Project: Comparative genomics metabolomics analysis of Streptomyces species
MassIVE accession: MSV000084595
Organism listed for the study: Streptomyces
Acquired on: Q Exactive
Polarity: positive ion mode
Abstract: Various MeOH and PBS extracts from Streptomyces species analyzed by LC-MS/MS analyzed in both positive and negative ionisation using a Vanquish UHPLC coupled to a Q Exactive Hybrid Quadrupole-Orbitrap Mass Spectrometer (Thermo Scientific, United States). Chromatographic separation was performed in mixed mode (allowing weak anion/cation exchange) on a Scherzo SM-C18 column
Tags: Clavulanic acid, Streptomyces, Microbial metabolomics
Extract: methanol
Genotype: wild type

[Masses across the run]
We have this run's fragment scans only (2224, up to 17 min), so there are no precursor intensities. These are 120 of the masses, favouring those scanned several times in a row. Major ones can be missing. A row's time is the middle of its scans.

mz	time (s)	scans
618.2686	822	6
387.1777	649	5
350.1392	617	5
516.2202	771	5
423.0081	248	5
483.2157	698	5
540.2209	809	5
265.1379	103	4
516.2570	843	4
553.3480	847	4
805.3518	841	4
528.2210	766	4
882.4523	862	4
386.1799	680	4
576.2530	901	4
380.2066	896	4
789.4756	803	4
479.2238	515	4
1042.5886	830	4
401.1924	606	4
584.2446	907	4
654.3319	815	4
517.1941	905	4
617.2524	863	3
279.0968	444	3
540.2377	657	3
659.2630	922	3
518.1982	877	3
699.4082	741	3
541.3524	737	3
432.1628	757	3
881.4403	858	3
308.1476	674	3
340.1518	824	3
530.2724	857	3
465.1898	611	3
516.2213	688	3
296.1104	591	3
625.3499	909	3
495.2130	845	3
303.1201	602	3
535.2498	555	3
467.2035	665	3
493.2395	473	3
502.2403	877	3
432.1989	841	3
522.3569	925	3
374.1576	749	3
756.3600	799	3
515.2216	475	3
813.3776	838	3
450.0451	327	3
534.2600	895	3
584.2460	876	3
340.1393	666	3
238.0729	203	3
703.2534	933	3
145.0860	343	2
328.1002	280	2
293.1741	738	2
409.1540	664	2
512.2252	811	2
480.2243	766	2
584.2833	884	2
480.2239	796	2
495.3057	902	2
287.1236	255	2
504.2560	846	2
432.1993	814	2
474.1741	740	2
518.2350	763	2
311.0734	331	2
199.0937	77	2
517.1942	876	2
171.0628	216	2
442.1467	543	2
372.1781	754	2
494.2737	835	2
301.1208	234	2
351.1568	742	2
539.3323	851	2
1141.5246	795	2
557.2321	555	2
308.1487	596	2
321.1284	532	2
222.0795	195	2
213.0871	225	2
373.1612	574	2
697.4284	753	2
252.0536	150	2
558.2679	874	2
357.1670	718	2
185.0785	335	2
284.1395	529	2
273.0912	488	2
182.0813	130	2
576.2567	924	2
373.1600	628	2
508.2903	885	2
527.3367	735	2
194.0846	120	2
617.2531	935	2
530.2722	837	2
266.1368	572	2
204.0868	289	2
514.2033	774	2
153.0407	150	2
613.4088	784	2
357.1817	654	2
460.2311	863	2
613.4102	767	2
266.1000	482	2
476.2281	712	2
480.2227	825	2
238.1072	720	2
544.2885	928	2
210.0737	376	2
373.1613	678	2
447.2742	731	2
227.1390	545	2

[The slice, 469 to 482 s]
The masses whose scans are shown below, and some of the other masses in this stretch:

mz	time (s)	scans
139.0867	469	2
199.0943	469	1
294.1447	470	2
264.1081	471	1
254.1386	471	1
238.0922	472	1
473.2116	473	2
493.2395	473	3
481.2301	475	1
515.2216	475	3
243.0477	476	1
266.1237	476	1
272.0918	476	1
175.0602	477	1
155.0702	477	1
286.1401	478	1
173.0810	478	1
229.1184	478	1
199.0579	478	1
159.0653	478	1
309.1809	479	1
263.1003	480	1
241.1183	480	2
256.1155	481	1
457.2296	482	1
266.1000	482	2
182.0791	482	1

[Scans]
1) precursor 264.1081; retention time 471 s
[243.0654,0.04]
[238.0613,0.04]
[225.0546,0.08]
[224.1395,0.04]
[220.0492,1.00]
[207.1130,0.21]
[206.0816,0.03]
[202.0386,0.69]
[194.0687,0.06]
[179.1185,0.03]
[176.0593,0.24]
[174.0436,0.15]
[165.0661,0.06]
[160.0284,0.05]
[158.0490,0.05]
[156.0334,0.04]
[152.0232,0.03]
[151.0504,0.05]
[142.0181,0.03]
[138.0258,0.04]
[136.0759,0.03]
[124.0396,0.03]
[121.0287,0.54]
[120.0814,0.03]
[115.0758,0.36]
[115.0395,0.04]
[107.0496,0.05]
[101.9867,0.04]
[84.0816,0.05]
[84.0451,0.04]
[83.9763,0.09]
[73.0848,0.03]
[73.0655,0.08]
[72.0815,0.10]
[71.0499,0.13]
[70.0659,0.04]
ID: Small ions: 115.0758 C6H11O2+, 73.0655 C4H9O+.

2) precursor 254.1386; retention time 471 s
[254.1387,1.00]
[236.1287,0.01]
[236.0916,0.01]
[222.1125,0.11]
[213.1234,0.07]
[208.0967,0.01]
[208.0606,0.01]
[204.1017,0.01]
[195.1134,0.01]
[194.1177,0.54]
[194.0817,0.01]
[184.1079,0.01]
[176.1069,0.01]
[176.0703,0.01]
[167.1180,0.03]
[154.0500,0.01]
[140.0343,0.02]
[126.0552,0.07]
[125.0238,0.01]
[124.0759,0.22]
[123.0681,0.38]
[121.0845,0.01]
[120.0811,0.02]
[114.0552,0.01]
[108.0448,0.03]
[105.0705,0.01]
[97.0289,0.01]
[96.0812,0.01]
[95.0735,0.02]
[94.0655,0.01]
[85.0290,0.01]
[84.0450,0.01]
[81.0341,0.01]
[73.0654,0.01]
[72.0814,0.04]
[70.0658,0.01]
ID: Likely formula C13H19NO4 ([M+H]+, ion C13H20NO4+). Estimated probability 0.84.
Peak formulas, by exact mass: m/z 254.1387 C13H20NO4+ precursor; m/z 222.1125 C12H16NO3+ (CH4O lost); m/z 194.1177 C11H16NO2+ (C2H4O2 lost); m/z 126.0552 C6H8NO2+; m/z 124.0759 C7H10NO+; m/z 123.0681 C7H9NO+•; m/z 120.0811 C8H10N+; m/z 108.0448 C6H6NO+; m/z 72.0814 C4H10N+

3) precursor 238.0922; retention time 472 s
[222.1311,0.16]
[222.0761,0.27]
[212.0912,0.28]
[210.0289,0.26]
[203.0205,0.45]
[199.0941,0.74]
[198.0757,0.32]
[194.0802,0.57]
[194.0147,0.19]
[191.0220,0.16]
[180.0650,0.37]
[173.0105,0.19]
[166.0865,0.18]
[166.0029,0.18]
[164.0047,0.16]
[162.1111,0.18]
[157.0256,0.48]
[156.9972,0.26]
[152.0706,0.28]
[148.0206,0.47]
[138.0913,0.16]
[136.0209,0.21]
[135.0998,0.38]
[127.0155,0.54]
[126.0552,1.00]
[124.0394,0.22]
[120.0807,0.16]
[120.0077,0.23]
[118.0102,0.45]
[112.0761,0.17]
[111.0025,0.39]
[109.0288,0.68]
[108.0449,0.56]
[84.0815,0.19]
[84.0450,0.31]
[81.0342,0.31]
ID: Tentative composition C8H16NO7+. Much of the strong signal is not assigned to this ion.

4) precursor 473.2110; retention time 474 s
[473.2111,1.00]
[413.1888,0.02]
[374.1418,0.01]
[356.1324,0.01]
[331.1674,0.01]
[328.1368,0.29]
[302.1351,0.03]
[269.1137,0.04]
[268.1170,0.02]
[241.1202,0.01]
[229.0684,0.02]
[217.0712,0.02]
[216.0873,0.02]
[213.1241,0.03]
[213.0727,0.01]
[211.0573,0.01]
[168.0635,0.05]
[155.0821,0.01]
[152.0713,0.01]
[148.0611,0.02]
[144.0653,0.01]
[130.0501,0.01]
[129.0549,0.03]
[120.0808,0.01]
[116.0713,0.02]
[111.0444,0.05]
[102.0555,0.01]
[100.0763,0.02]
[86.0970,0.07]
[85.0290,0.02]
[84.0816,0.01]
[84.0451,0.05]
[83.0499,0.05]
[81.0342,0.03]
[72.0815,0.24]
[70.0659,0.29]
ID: Small ions: 148.0611 C5H10NO4+, 129.0549 C6H9O3+, 116.0713 C5H10NO2+, 111.0444 C6H7O2+, 100.0763 C5H10NO+, 86.0970 C5H12N+, 85.0290 C4H5O2+, 84.0451 C4H6NO+, 81.0342 C5H5O+, 72.0815 C4H10N+.

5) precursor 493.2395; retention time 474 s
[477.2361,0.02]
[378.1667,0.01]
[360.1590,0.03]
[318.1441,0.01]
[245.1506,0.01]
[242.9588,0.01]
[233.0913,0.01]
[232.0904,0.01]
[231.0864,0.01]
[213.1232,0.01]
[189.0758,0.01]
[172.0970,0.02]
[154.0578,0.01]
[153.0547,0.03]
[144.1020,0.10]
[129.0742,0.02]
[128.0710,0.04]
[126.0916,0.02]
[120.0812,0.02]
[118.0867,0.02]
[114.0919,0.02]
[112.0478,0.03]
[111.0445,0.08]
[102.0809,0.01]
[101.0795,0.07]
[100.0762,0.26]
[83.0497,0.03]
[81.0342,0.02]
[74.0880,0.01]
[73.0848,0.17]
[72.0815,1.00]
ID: Small ions: 144.1020 C7H14NO2+, 111.0445 C6H7O2+, 100.0762 C5H10NO+, 72.0815 C4H10N+. Formula candidates: C21H37N2O11+ 0.29.

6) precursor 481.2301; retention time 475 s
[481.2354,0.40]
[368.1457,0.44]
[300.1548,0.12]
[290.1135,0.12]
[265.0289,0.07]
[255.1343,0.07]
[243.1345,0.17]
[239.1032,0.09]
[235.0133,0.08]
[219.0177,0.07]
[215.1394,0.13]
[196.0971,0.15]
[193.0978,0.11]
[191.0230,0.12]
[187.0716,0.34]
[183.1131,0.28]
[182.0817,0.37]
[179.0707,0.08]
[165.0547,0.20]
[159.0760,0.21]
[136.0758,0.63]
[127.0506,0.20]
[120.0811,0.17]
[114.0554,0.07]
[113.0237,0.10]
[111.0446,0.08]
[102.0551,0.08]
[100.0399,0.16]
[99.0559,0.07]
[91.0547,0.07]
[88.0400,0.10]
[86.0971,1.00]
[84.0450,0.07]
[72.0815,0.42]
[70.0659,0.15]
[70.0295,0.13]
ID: Likely formula C22H32N4O8 ([M+H]+, ion C22H33N4O8+). This scan alone may not settle the call. Estimated probability 0.78.
Peak formulas, by exact mass: m/z 481.2354 C22H33N4O8+ precursor; m/z 368.1457 C16H22N3O7+; m/z 290.1135 C14H16N3O4+; m/z 255.1343 C12H19N2O4+; m/z 243.1345 C11H19N2O4+; m/z 239.1032 C11H15N2O4+; m/z 215.1394 C10H19N2O3+; m/z 196.0971 C10H14NO3+; m/z 193.0978 C10H13N2O2+; m/z 187.0716 C7H11N2O4+; m/z 183.1131 C9H15N2O2+; m/z 182.0817 C9H12NO3+; m/z 179.0707 C10H11O3+; m/z 165.0547 C9H9O3+; m/z 159.0760 C6H11N2O3+; m/z 136.0758 C8H10NO+; m/z 127.0506 C5H7N2O2+; m/z 120.0811 C8H10N+; m/z 114.0554 C5H8NO2+; m/z 113.0237 C5H5O3+; m/z 111.0446 C6H7O2+; m/z 102.0551 C4H8NO2+; m/z 100.0399 C4H6NO2+; m/z 99.0559 C4H7N2O+; m/z 91.0547 C7H7+; m/z 88.0400 C3H6NO2+; m/z 86.0971 C5H12N+; m/z 84.0450 C4H6NO+; m/z 72.0815 C4H10N+; m/z 70.0659 C4H8N+; m/z 70.0295 C3H4NO+

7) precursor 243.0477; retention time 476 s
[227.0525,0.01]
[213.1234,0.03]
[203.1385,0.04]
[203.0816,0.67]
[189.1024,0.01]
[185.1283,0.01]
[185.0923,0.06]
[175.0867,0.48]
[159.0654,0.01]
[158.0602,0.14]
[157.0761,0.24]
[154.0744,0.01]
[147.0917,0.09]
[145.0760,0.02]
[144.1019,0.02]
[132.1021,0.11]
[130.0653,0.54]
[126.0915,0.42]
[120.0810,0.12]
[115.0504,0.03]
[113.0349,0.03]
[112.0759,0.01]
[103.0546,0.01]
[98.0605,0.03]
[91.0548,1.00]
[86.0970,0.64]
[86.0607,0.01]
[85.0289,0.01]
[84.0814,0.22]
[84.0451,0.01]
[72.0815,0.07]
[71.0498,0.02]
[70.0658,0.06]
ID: Small ions: 91.0548 C7H7+.

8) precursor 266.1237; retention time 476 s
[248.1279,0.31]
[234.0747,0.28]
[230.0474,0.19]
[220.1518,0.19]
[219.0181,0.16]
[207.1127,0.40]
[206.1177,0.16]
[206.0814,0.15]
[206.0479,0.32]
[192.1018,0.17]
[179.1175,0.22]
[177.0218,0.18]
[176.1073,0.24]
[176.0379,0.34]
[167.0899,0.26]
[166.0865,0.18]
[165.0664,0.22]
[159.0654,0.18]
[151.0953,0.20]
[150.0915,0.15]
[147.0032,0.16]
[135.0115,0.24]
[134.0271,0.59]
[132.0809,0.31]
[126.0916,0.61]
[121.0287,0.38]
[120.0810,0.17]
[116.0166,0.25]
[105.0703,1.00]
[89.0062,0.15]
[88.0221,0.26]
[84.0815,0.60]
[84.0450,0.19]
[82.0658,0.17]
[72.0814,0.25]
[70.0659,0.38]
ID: Small ions: 159.0654 C7H11O4+, 126.0916 C7H12NO+, 84.0815 C5H10N+, 84.0450 C4H6NO+, 82.0658 C5H8N+, 72.0814 C4H10N+. Formula candidates: C10H20NO7+ 0.26.

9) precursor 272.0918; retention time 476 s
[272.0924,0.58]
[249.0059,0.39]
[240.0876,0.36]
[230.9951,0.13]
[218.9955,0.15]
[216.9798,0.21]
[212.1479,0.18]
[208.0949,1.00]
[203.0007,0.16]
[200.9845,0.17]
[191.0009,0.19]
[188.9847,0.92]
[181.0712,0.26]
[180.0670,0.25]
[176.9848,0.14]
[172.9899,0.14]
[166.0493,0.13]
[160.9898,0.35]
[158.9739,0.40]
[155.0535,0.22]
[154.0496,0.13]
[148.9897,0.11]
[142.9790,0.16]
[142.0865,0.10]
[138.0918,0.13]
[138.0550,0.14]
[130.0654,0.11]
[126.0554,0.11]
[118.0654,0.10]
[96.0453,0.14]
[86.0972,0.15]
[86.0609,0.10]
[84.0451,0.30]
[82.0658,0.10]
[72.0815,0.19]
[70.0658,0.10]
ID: Small ions: 138.0550 C7H8NO2+, 130.0654 C9H8N+, 126.0554 C6H8NO2+, 118.0654 C8H8N+, 84.0451 C4H6NO+, 82.0658 C5H8N+, 70.0658 C4H8N+.

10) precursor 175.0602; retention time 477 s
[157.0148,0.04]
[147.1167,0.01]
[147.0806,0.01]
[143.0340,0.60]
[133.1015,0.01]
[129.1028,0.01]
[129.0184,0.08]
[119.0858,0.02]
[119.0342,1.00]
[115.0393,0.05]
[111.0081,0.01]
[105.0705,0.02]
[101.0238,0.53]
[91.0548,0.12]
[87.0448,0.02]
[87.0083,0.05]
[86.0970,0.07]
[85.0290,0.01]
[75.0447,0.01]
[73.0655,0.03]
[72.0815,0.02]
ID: Composition C7H11O5+; not identified further. Estimated probability 1.00.
Peak formulas, by exact mass: m/z 143.0340 C6H7O4+ (CH4O lost); m/z 129.0184 C5H5O4+ (C2H6O lost); m/z 119.0342 C4H7O4+ (C3H4O lost); m/z 115.0393 C5H7O3+ (C2H4O2 lost); m/z 101.0238 C4H5O3+ (C3H6O2 lost); m/z 87.0083 C3H3O3+ (C4H8O2 lost)

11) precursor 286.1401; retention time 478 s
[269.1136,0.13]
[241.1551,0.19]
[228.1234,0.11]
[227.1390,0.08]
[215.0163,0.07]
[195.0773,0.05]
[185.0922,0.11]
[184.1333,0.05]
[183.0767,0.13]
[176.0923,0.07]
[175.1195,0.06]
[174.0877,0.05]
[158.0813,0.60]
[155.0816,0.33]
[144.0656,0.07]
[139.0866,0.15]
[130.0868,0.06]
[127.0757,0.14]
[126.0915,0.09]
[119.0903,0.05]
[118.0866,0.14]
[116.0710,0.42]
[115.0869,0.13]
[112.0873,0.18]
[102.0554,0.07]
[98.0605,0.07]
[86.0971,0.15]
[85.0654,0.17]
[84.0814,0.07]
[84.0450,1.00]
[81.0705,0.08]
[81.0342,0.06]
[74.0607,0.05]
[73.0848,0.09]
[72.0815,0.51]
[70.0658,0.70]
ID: Likely formula C12H19N3O5 ([M+H]+, ion C12H20N3O5+). Estimated probability 0.84.
Peak formulas, by exact mass: m/z 269.1136 C12H17N2O5+ (NH3 lost); m/z 228.1234 C11H18NO4+ (CH2N2O lost); m/z 227.1390 C11H19N2O3+ (CHNO2 lost); m/z 195.0773 C9H11N2O3+ (C3H9NO2 lost); m/z 185.0922 C8H13N2O3+; m/z 184.1333 C10H18NO2+; m/z 183.0767 C8H11N2O3+; m/z 176.0923 C7H14NO4+; m/z 174.0877 C6H12N3O3+; m/z 158.0813 C7H12NO3+; m/z 155.0816 C7H11N2O2+; m/z 144.0656 C6H10NO3+; m/z 139.0866 C7H11N2O+; m/z 130.0868 C6H12NO2+; m/z 127.0757 C7H11O2+; m/z 126.0915 C7H12NO+; m/z 118.0866 C5H12NO2+; m/z 116.0710 C5H10NO2+; m/z 115.0869 C5H11N2O+; m/z 112.0873 C5H10N3+; m/z 102.0554 C4H8NO2+; m/z 98.0605 C5H8NO+; m/z 86.0971 C5H12N+; m/z 85.0654 C5H9O+; m/z 84.0814 C5H10N+; m/z 84.0450 C4H6NO+; m/z 81.0705 C6H9+; m/z 81.0342 C5H5O+; m/z 74.0607 C3H8NO+; m/z 72.0815 C4H10N+; m/z 70.0658 C4H8N+

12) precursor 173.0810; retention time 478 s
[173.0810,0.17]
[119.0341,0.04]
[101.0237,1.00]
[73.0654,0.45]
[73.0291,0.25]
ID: Composition C8H13O4+; not identified further. Estimated probability 1.00.
Possible structures (probability): 1,6-dioxecane-2,5-dione, O=C1CCC(=O)OCCCCO1 as [M+H]+: 8%; 4-(4-hydroxybutoxy)-4-oxobutanoic acid, O=C(O)CCC(=O)OCCCCO as [M+H-H2O]+: 5%; none of these: 87%
Peak formulas, by exact mass: m/z 173.0810 C8H13O4+ precursor; m/z 119.0341 C4H7O4+ (C4H6 lost); m/z 101.0237 C4H5O3+ (C4H8O lost); m/z 73.0654 C4H9O+; m/z 73.0291 C3H5O2+

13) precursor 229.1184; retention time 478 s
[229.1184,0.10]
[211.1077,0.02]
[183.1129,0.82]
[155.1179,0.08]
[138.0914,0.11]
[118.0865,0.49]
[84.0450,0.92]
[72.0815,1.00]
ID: Composition C10H17N2O4+; not identified further. Estimated probability 1.00. Likely class: Carboxylic acids and derivatives.
Peak formulas, by exact mass: m/z 229.1184 C10H17N2O4+ precursor; m/z 183.1129 C9H15N2O2+ (CH2O2 lost); m/z 155.1179 C8H15N2O+ (C2H2O3 lost); m/z 138.0914 C8H12NO+ (C2H5NO3 lost); m/z 118.0865 C5H12NO2+; m/z 84.0450 C4H6NO+; m/z 72.0815 C4H10N+

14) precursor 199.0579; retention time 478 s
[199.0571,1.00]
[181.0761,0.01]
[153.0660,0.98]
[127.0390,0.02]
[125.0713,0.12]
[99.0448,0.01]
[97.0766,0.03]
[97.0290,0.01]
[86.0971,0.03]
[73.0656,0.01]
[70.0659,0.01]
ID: Small ions: 153.0660 C7H9N2O2+, 125.0713 C6H9N2O+.

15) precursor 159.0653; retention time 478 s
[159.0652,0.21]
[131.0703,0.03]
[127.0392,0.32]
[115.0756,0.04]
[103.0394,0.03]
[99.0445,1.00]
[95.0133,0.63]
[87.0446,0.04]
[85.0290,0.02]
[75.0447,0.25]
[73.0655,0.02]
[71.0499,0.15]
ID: Composition C7H11O4+; not identified further. Estimated probability 1.00.
Peak formulas, by exact mass: m/z 159.0652 C7H11O4+ precursor; m/z 127.0392 C6H7O3+ (CH4O lost); m/z 99.0445 C5H7O2+ (C2H4O2 lost); m/z 95.0133 C5H3O2+; m/z 75.0447 C3H7O2+ (C4H4O2 lost); m/z 71.0499 C4H7O+ (C3H4O3 lost)

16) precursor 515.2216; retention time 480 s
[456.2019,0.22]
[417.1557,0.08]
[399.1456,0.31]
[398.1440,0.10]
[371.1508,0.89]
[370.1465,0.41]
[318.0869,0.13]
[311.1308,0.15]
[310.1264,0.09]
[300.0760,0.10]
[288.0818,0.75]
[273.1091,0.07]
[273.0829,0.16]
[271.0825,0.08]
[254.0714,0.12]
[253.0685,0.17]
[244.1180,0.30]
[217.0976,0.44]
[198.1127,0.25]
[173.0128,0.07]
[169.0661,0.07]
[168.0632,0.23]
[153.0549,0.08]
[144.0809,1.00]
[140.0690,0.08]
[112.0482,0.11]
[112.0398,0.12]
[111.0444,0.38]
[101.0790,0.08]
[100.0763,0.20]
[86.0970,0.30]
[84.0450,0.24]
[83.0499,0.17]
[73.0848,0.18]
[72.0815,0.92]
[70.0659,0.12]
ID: Small ions: 153.0549 C8H9O3+, 144.0809 C10H10N+, 112.0398 C5H6NO2+, 111.0444 C6H7O2+, 100.0763 C5H10NO+, 86.0970 C5H12N+, 84.0450 C4H6NO+.

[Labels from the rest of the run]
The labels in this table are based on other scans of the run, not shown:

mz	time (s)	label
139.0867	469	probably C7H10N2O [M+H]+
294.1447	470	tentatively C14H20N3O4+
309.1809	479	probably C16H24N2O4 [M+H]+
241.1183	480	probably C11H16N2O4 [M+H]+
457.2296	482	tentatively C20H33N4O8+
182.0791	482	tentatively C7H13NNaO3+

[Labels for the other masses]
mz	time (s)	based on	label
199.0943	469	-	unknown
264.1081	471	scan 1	unknown
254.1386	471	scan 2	probably C13H19NO4 [M+H]+
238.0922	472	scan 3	tentatively C8H16NO7+ (the spectrum may be mixed)
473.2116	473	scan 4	unknown
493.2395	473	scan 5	unknown
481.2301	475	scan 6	probably C22H32N4O8 [M+H]+
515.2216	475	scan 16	unknown
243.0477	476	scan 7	unknown
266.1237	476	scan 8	unknown
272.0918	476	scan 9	unknown
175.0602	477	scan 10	C7H11O5+
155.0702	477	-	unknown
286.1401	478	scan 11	probably C12H19N3O5 [M+H]+
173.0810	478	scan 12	C8H13O4+
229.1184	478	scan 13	C10H17N2O4+
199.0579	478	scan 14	unknown
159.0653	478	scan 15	C7H11O4+
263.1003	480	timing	probably [M+Na]+ of the molecule that gives 241.1183 (C11H16N2O4)
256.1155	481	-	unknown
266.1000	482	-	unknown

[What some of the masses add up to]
- At 480 s, 2 masses probably come from one molecule, C11H16N2O4: 241.1183 [M+H]+ and 263.1003 [M+Na]+.